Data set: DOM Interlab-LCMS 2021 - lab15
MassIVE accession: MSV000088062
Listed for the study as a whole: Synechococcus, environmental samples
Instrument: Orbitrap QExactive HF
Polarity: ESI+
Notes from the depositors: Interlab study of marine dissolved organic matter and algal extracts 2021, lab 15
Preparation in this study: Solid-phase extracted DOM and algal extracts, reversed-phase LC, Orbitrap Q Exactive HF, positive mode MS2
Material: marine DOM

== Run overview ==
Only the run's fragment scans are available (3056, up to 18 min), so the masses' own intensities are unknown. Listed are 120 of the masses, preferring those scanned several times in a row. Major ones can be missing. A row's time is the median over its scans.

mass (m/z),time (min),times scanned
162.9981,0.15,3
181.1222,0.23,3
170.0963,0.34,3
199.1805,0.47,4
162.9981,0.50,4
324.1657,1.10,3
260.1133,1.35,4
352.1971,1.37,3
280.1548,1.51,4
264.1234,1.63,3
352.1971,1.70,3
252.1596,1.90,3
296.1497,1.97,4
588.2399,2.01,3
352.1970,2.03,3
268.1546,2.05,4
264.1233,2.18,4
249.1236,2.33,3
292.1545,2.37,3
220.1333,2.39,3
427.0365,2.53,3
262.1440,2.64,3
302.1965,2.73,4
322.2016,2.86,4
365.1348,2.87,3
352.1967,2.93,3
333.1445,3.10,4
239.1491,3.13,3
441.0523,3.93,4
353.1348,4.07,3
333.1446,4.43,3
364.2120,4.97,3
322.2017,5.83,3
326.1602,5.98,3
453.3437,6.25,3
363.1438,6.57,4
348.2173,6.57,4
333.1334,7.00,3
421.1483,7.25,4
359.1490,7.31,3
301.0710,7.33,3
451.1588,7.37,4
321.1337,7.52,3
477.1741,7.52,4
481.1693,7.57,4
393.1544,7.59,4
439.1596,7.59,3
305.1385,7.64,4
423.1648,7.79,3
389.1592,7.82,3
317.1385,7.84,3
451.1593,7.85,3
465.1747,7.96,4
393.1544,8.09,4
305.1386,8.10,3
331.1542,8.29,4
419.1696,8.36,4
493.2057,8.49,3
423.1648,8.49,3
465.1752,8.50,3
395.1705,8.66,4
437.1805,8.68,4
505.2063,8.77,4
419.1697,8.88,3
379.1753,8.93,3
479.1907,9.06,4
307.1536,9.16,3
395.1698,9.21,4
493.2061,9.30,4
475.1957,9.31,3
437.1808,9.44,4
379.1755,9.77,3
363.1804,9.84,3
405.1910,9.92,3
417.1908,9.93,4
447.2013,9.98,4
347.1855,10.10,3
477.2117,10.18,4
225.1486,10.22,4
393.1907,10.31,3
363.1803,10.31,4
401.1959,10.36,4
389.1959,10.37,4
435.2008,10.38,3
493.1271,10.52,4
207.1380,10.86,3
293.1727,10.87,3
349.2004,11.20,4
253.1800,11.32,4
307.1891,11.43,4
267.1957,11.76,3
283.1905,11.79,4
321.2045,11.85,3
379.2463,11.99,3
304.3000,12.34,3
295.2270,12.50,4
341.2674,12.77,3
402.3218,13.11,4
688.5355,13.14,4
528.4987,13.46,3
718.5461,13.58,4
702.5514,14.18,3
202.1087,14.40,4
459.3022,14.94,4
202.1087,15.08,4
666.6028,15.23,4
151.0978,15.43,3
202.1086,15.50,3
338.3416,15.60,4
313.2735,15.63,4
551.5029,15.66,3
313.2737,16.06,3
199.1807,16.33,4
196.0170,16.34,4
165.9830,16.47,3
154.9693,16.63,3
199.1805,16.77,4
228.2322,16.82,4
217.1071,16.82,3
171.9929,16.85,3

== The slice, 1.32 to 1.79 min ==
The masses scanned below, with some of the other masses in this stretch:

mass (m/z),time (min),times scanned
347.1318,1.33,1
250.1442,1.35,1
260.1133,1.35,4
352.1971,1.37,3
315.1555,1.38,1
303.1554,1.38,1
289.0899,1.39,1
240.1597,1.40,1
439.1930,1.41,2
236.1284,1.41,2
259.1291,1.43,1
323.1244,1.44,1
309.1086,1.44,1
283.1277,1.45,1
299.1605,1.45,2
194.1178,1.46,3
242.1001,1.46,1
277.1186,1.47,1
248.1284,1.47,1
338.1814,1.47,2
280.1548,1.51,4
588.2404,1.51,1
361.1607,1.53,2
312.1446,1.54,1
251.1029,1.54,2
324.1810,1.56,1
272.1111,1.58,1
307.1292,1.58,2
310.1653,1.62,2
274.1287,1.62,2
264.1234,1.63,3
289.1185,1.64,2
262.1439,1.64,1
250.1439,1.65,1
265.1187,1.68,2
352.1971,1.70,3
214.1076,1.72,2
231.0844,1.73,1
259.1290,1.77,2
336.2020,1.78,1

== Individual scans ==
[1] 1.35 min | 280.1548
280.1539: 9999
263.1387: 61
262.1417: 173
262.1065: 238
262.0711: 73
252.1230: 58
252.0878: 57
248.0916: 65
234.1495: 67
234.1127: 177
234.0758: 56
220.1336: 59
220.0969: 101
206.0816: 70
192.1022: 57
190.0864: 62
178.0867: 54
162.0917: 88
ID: Best ion formula, uncertain: C15H22NO4+.

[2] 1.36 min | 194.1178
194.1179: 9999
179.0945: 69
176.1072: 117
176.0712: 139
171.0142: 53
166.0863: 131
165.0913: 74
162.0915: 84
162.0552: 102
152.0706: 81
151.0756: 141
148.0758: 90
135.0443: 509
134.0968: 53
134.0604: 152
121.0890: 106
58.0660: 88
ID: Composition C11H16NO2+; not identified further. Confidence 0.98.
Peak formulas, by exact mass:
- 194.1179 precursor
- 179.0945 C10H13NO2+•
- 176.1072 C11H14NO+ loss of H2O
- 166.0863 C9H12NO2+ loss of C2H4
- 165.0913 C10H13O2+ loss of CH3N
- 162.0915 C10H12NO+ loss of CH4O
- 152.0706 C8H10NO2+ loss of C3H6
- 151.0756 C9H11O2+ loss of C2H5N
- 148.0758 C9H10NO+ loss of C2H6O
- 135.0443 C8H7O2+ loss of C3H9N
- 134.0968 C9H12N+ loss of C2H4O2
- 134.0604 C8H8NO+ loss of C3H8O
- 121.0890 C8H11N+•
- 58.0660 C3H8N+ loss of C8H8O2

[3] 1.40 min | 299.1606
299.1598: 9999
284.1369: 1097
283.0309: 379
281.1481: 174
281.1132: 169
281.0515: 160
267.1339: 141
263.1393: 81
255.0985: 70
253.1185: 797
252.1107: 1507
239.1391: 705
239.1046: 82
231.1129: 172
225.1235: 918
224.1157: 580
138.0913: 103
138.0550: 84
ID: Ion C14H23N2O5+, likely [M+H]+ of C14H22N2O5; structure open. Confidence 0.96. Likely class: Carboxylic acids and derivatives.
Peak formulas, by exact mass:
- 299.1598 precursor
- 284.1369 C13H20N2O5+•
- 267.1339 C13H19N2O4+ loss of CH4O
- 263.1393 C14H19N2O3+ loss of 2 H2O
- 255.0985 C11H15N2O5+ loss of C3H8
- 253.1185 C12H17N2O4+ loss of C2H6O
- 252.1107 C12H16N2O4+•
- 239.1391 C12H19N2O3+ loss of C2H4O2
- 231.1129 C13H15N2O2+
- 225.1235 C11H17N2O3+ loss of C3H6O2
- 224.1157 C11H16N2O3+•
- 138.0913 C8H12NO+ loss of C6H11NO4
- 138.0550 C7H8NO2+ loss of C7H15NO3

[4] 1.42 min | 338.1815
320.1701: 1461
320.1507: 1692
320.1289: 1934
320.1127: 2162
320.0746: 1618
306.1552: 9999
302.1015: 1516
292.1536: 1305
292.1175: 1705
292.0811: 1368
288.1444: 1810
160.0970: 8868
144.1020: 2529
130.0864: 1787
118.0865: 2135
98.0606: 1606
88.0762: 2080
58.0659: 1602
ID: Ion C14H28NO8+, likely [M+H]+ of C14H27NO8; structure open. Confidence 0.71.
Peak formulas, by exact mass:
- 306.1552 C13H24NO7+ loss of CH4O
- 288.1444 C13H22NO6+
- 160.0970 C7H14NO3+ loss of C7H14O5
- 144.1020 C7H14NO2+ loss of C7H14O6
- 130.0864 C6H12NO2+
- 118.0865 C5H12NO2+
- 98.0606 C5H8NO+
- 88.0762 C4H10NO+
- 58.0659 C3H8N+

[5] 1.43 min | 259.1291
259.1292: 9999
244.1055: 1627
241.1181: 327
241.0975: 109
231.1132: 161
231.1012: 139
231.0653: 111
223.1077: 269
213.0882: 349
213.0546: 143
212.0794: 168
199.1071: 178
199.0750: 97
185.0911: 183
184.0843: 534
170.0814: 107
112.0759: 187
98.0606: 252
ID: Ion C11H19N2O5+, likely [M+H]+ of C11H18N2O5; structure open. Confidence 0.94.
Peak formulas, by exact mass:
- 259.1292 precursor
- 244.1055 C10H16N2O5+•
- 241.1181 C11H17N2O4+ loss of H2O
- 223.1077 C11H15N2O3+ loss of 2 H2O
- 213.0882 C9H13N2O4+ loss of C2H6O
- 212.0794 C9H12N2O4+•
- 184.0843 C8H12N2O3+•
- 170.0814 C8H12NO3+ loss of C3H7NO2
- 112.0759 C6H10NO+ loss of C5H9NO4
- 98.0606 C5H8NO+ loss of C6H11NO4
Chance of each structure for C11H18N2O5 [M+H]+:
- aplysiapalythine C, CN=C1CC(O)(CO)CC(NCC(=O)O)=C1OC: 0.29
- COC1=C(NC=C(O)CO)CC(O)(CO)CC1=N (in silico): 0.06
- something else: 0.65

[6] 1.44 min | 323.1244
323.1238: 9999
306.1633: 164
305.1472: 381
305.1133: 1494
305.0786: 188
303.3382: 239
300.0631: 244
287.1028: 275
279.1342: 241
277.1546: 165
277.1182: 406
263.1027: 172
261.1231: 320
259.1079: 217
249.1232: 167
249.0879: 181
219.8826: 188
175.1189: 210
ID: Composition C15H19N2O6+; not identified further. Confidence 1.00.
Peak formulas, by exact mass:
- 323.1238 precursor
- 305.1133 C15H17N2O5+ loss of H2O
- 287.1028 C15H15N2O4+ loss of 2 H2O
- 279.1342 C14H19N2O4+ loss of CO2
- 277.1182 C14H17N2O4+ loss of CH2O2
- 263.1027 C13H15N2O4+ loss of C2H4O2
- 259.1079 C14H15N2O3+ loss of CH2O2 + H2O
- 249.0879 C12H13N2O4+ loss of C3H6O2

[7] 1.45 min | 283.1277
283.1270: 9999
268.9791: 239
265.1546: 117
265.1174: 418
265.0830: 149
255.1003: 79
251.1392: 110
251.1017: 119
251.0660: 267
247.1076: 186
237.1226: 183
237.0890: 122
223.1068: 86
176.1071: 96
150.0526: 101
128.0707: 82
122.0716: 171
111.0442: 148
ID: Precursor loses H2O to 265.1174, CH4O to 251.1017, 2 H2O to 247.1076, CH2O2 to 237.1226. Low-mass fragments fit 128.0707 C6H10NO2+, 122.0716 C6H8N3+, 111.0442 C6H7O2+. No confident formula. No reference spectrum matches.

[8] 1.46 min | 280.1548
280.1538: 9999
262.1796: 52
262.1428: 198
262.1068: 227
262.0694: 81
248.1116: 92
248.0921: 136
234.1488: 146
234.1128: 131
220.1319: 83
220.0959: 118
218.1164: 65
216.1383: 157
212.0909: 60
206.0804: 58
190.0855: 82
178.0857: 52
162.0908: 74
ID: Composition C15H22NO4+; not identified further. A better scan would help confirm this.

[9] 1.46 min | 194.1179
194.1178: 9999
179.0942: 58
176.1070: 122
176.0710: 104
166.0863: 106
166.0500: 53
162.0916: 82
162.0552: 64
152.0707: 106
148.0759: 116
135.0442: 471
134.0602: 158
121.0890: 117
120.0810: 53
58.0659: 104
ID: Composition C11H16NO2+; not identified further. Confidence 0.97.
Peak formulas, by exact mass:
- 194.1178 precursor
- 179.0942 C10H13NO2+•
- 176.1070 C11H14NO+ loss of H2O
- 166.0863 C9H12NO2+ loss of C2H4
- 162.0916 C10H12NO+ loss of CH4O
- 152.0707 C8H10NO2+ loss of C3H6
- 148.0759 C9H10NO+ loss of C2H6O
- 135.0442 C8H7O2+ loss of C3H9N
- 134.0602 C8H8NO+ loss of C3H8O
- 121.0890 C8H11N+•
- 120.0810 C8H10N+ loss of C3H6O2
- 58.0659 C3H8N+ loss of C8H8O2

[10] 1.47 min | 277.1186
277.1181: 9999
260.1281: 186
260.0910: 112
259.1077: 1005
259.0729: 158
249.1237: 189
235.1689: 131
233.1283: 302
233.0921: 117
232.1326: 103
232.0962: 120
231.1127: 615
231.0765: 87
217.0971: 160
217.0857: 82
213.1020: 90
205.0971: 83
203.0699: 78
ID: Likely calcium adduct ion: CaC11H22N2O2Na+. Confidence 0.65.

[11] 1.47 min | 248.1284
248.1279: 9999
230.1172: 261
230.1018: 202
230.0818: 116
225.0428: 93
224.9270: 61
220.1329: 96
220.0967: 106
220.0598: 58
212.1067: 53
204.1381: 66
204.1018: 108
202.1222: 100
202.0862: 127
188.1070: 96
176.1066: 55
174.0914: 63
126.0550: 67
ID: Composition C14H18NO3+; not identified further.

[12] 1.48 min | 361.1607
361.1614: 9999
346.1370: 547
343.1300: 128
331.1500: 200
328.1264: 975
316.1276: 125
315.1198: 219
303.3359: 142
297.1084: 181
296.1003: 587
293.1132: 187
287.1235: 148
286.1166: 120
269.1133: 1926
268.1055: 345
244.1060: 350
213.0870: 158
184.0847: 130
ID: Ion C15H25N2O8+, likely [M+H]+ of C15H24N2O8; structure open. Confidence 0.96. Likely class: Carboxylic acids and derivatives.
Peak formulas, by exact mass:
- 361.1614 precursor
- 346.1370 C14H22N2O8+•
- 331.1500 C14H23N2O7+ loss of CH2O
- 328.1264 C14H20N2O7+•
- 315.1198 C13H19N2O7+ loss of C2H6O
- 297.1084 C13H17N2O6+
- 296.1003 C13H16N2O6+•
- 293.1132 C14H17N2O5+
- 269.1133 C12H17N2O5+ loss of C3H8O3
- 268.1055 C12H16N2O5+•
- 244.1060 C10H16N2O5+•
- 213.0870 C9H13N2O4+ loss of C6H12O4

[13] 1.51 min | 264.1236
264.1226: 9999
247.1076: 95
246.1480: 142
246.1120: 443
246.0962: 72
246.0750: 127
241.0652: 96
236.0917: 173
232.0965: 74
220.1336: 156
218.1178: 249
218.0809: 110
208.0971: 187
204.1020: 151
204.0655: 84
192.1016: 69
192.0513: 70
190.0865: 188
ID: Composition C14H18NO4+; not identified further. Confidence 0.96.
Peak formulas, by exact mass:
- 264.1226 precursor
- 236.0917 C12H14NO4+ loss of C2H4
- 220.1336 C13H18NO2+ loss of CO2
- 218.1178 C13H16NO2+ loss of CH2O2
- 208.0971 C11H14NO3+ loss of C3H4O
- 204.1020 C12H14NO2+ loss of C2H4O2
- 204.0655 C11H10NO3+ loss of C3H8O
- 192.1016 C11H14NO2+ loss of C3H4O2
- 190.0865 C11H12NO2+ loss of C3H6O2

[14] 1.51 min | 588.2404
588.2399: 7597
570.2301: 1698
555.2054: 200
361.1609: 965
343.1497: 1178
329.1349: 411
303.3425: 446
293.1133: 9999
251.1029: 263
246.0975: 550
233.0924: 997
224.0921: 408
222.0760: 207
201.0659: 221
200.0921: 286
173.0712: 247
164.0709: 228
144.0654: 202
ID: Precursor loses H2O to 570.2301. Formula candidates: C25H38N3O13+, score 0.30. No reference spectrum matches.

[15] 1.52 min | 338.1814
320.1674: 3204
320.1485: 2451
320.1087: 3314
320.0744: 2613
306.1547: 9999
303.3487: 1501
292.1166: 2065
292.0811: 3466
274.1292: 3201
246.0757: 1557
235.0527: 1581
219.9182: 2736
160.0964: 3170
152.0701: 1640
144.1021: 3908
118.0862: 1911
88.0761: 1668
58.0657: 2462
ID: Best ion formula, uncertain: C14H28NO8+. Confidence 0.68.
Peak formulas, by exact mass:
- 306.1547 C13H24NO7+ loss of CH4O
- 274.1292 C12H20NO6+
- 144.1021 C7H14NO2+ loss of C7H14O6
- 118.0862 C5H12NO2+
- 88.0761 C4H10NO+
- 58.0657 C3H8N+

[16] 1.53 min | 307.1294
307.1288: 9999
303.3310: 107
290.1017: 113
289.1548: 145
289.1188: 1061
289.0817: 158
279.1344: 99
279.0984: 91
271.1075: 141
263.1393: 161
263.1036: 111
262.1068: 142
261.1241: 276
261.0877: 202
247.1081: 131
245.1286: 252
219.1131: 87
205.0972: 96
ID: Composition C15H19N2O5+; not identified further. Confidence 0.99.
Peak formulas, by exact mass:
- 307.1288 precursor
- 289.1188 C15H17N2O4+ loss of H2O
- 279.1344 C14H19N2O4+ loss of CO
- 279.0984 C13H15N2O5+ loss of C2H4
- 263.1393 C14H19N2O3+ loss of CO2
- 263.1036 C13H15N2O4+ loss of C2H4O
- 261.1241 C14H17N2O3+ loss of CH2O2
- 261.0877 C13H13N2O4+ loss of C2H6O
- 247.1081 C13H15N2O3+ loss of C2H4O2
- 245.1286 C14H17N2O2+ loss of CH2O3
- 219.1131 C12H15N2O2+ loss of C3H4O3
- 205.0972 C11H13N2O2+ loss of C4H6O3

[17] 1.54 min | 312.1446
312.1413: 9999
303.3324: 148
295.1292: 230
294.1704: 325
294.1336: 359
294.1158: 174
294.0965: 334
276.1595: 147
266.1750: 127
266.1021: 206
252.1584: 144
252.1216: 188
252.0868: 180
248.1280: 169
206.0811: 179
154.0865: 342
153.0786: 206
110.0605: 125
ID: Low-mass fragments fit 154.0865 C8H12NO2+, 110.0605 C6H8NO+. No confident formula. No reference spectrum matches.

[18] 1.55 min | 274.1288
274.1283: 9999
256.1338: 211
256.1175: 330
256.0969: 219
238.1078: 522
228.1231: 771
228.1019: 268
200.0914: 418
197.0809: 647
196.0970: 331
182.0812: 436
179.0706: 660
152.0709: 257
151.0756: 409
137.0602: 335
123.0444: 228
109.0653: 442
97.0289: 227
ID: Composition C12H20NO6+; not identified further. Confidence 1.00.
Peak formulas, by exact mass:
- 274.1283 precursor
- 238.1078 C12H16NO4+ loss of 2 H2O
- 228.1231 C11H18NO4+ loss of CH2O2
- 200.0914 C9H14NO4+ loss of C3H6O2
- 197.0809 C10H13O4+ loss of C2H7NO2
- 196.0970 C10H14NO3+ loss of C2H6O3
- 182.0812 C9H12NO3+ loss of C3H8O3
- 179.0706 C10H11O3+
- 152.0709 C8H10NO2+ loss of C4H10O4
- 151.0756 C9H11O2+ loss of C3H9NO4
- 137.0602 C8H9O2+ loss of C4H11NO4
- 123.0444 C7H7O2+ loss of C5H13NO4
- 109.0653 C7H9O+ loss of C5H11NO5
- 97.0289 C5H5O2+ loss of C7H15NO4

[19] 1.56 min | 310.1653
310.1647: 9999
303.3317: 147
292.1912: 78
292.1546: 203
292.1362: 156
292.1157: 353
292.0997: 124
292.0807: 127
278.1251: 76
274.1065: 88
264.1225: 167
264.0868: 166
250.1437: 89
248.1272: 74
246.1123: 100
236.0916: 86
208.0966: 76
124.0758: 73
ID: Precursor loses H2O to 292.1546. Low-mass fragments fit 124.0758 C7H10NO+. No confident formula. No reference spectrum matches.

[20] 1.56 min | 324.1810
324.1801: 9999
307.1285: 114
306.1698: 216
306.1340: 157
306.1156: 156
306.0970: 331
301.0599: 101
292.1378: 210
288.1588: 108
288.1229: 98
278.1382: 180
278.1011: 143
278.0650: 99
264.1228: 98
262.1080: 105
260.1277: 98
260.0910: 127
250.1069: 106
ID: No confident formula. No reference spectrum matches.

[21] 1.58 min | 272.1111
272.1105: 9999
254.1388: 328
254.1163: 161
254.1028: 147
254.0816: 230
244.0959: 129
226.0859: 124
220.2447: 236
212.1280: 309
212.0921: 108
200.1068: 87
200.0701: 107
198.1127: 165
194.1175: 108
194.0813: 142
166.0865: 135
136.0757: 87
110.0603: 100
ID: Low-mass fragments fit 110.0603 C6H8NO+. No confident formula. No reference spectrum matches.

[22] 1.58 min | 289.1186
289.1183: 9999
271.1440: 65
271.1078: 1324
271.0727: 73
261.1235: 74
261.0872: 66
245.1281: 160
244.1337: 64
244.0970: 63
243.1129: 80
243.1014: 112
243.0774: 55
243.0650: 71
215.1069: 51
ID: Composition C15H17N2O4+; not identified further. Confidence 0.99.
Peak formulas, by exact mass:
- 289.1183 precursor
- 271.1078 C15H15N2O3+ loss of H2O
- 261.1235 C14H17N2O3+ loss of CO
- 261.0872 C13H13N2O4+ loss of C2H4
- 244.0970 C14H14NO3+ loss of CH3NO
- 243.1129 C14H15N2O2+ loss of CH2O2
- 243.0774 C13H11N2O3+ loss of C2H6O

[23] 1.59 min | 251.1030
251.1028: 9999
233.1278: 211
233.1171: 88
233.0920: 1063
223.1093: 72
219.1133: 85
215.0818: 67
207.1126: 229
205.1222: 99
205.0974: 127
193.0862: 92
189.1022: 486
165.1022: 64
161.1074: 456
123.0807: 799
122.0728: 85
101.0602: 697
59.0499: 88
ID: Composition C12H15N2O4+; not identified further. Confidence 1.00.
Peak formulas, by exact mass:
- 251.1028 precursor
- 233.0920 C12H13N2O3+ loss of H2O
- 223.1093 C11H15N2O3+ loss of CO
- 215.0818 C12H11N2O2+ loss of 2 H2O
- 207.1126 C11H15N2O2+ loss of CO2
- 205.0974 C11H13N2O2+ loss of CH2O2
- 193.0862 C11H13O3+ loss of CH2N2O
- 189.1022 C11H13N2O+ loss of CH2O3
- 165.1022 C9H13N2O+ loss of C3H2O3
- 161.1074 C10H13N2+ loss of C2H2O4
- 123.0807 C8H11O+ loss of C4H4N2O3
- 101.0602 C5H9O2+ loss of C7H6N2O2
- 59.0499 C3H7O+ loss of C9H8N2O3

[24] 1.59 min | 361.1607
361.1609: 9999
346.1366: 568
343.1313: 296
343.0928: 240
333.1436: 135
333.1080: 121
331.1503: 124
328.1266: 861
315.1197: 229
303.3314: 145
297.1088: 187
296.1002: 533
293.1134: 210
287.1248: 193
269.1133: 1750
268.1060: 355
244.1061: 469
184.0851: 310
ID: Ion C15H25N2O8+, likely [M+H]+ of C15H24N2O8; structure open. Confidence 0.94. Likely class: Carboxylic acids and derivatives.
Peak formulas, by exact mass:
- 361.1609 precursor
- 331.1503 C14H23N2O7+ loss of CH2O
- 328.1266 C14H20N2O7+•
- 315.1197 C13H19N2O7+ loss of C2H6O
- 297.1088 C13H17N2O6+
- 296.1002 C13H16N2O6+•
- 293.1134 C14H17N2O5+
- 287.1248 C12H19N2O6+ loss of C3H6O2
- 269.1133 C12H17N2O5+ loss of C3H8O3
- 268.1060 C12H16N2O5+•
- 244.1061 C10H16N2O5+•
- 184.0851 C8H12N2O3+•

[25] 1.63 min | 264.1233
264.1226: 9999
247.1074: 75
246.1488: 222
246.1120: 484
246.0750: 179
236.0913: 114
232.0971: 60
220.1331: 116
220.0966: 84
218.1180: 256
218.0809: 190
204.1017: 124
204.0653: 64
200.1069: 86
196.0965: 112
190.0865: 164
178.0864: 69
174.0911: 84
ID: Composition C14H18NO4+; not identified further.

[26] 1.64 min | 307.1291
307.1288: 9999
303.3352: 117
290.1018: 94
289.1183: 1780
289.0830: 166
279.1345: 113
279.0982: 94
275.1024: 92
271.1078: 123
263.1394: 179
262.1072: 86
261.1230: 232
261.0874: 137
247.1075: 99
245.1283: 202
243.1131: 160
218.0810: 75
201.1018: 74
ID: Composition C15H19N2O5+; not identified further. Confidence 0.99.
Peak formulas, by exact mass:
- 307.1288 precursor
- 289.1183 C15H17N2O4+ loss of H2O
- 279.1345 C14H19N2O4+ loss of CO
- 279.0982 C13H15N2O5+ loss of C2H4
- 271.1078 C15H15N2O3+ loss of 2 H2O
- 263.1394 C14H19N2O3+ loss of CO2
- 261.0874 C13H13N2O4+ loss of C2H6O
- 245.1283 C14H17N2O2+ loss of CH2O3
- 243.1131 C14H15N2O2+ loss of CH2O2 + H2O
- 218.0810 C12H12NO3+ loss of C3H7NO2

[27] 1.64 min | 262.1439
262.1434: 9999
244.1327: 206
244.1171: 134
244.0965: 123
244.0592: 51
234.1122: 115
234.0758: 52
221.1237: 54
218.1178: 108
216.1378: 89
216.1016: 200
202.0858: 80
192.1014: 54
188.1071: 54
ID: Composition C15H20NO3+; not identified further. Another ion of the same compound would help confirm this.

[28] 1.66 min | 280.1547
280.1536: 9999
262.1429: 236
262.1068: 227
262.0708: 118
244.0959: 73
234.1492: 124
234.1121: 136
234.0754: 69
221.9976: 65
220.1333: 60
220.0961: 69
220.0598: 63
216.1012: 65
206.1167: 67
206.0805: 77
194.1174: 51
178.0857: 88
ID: Composition C15H22NO4+; not identified further. A better scan would help confirm this.

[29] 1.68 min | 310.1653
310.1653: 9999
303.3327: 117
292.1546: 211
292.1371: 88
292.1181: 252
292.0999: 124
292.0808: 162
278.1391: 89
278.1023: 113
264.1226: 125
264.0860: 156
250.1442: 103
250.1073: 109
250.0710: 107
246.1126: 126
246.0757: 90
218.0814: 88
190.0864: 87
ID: Best ion formula, uncertain: C16H24NO5+. Another ion of the same compound would help confirm this.

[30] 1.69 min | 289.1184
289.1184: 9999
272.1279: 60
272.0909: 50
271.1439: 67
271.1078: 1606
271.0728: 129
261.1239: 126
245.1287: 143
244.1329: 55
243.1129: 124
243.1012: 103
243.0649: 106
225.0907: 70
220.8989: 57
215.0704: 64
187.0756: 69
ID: Ion C15H17N2O4+, likely [M+H]+ of C15H16N2O4; structure open. Confidence 0.73.
Peak formulas, by exact mass:
- 289.1184 precursor
- 271.1078 C15H15N2O3+ loss of H2O
- 261.1239 C14H17N2O3+ loss of CO
- 245.1287 C14H17N2O2+ loss of CO2
- 243.1129 C14H15N2O2+ loss of CH2O2
- 187.0756 C12H11O2+ loss of C3H6N2O2

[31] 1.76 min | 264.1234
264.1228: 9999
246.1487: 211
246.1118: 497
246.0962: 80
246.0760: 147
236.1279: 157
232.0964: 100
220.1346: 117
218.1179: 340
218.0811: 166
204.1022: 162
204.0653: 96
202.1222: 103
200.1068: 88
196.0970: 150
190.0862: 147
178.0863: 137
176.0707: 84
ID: Composition C14H18NO4+; not identified further. A better scan would help confirm this. Confidence 0.95.
Peak formulas, by exact mass:
- 264.1228 precursor
- 220.1346 C13H18NO2+ loss of CO2
- 218.1179 C13H16NO2+ loss of CH2O2
- 218.0811 C12H12NO3+ loss of C2H6O
- 204.1022 C12H14NO2+ loss of C2H4O2
- 204.0653 C11H10NO3+ loss of C3H8O
- 200.1068 C13H14NO+ loss of CH2O2 + H2O
- 196.0970 C10H14NO3+ loss of C4H4O
- 190.0862 C11H12NO2+ loss of C3H6O2
- 178.0863 C10H12NO2+ loss of C4H6O2
- 176.0707 C10H10NO2+ loss of C4H8O2

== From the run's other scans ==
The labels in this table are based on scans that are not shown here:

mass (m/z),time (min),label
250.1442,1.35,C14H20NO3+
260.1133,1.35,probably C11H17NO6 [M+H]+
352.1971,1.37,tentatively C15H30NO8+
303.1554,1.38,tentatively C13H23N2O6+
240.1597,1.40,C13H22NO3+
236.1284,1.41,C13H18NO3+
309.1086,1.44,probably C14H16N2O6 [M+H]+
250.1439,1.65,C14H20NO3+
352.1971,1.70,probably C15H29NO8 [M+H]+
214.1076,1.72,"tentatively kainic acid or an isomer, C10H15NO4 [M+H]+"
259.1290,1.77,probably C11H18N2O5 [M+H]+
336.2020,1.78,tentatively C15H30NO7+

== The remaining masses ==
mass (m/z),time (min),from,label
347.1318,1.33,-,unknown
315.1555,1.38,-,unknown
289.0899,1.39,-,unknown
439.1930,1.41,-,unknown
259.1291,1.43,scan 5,probably C11H18N2O5 [M+H]+
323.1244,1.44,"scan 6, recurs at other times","C15H19N2O6+ (perhaps background, or a peak's tail)"
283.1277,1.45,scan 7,unknown
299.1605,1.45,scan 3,probably C14H22N2O5 [M+H]+
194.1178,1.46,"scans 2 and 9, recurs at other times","C11H16NO2+ (perhaps background, or a peak's tail)"
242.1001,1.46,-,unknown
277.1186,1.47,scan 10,probably a calcium adduct ion
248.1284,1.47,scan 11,probably C14H18NO3+
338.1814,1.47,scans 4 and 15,probably C14H27NO8 [M+H]+
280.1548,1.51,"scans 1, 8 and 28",tentatively C15H22NO4+
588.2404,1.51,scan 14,unknown
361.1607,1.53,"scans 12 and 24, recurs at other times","probably C15H24N2O8 [M+H]+ (perhaps background, or a peak's tail)"
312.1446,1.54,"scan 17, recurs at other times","unknown (perhaps background, or a peak's tail)"
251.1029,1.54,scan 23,C12H15N2O4+
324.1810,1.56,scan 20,unknown
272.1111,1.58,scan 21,unknown
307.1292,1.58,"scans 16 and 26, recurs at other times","C15H19N2O5+ (perhaps background, or a peak's tail)"
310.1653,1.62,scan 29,tentatively C16H24NO5+
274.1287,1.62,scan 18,C12H20NO6+
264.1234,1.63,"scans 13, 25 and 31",C14H18NO4+
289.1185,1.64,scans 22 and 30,probably C15H16N2O4 [M+H]+
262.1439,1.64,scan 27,probably C15H20NO3+
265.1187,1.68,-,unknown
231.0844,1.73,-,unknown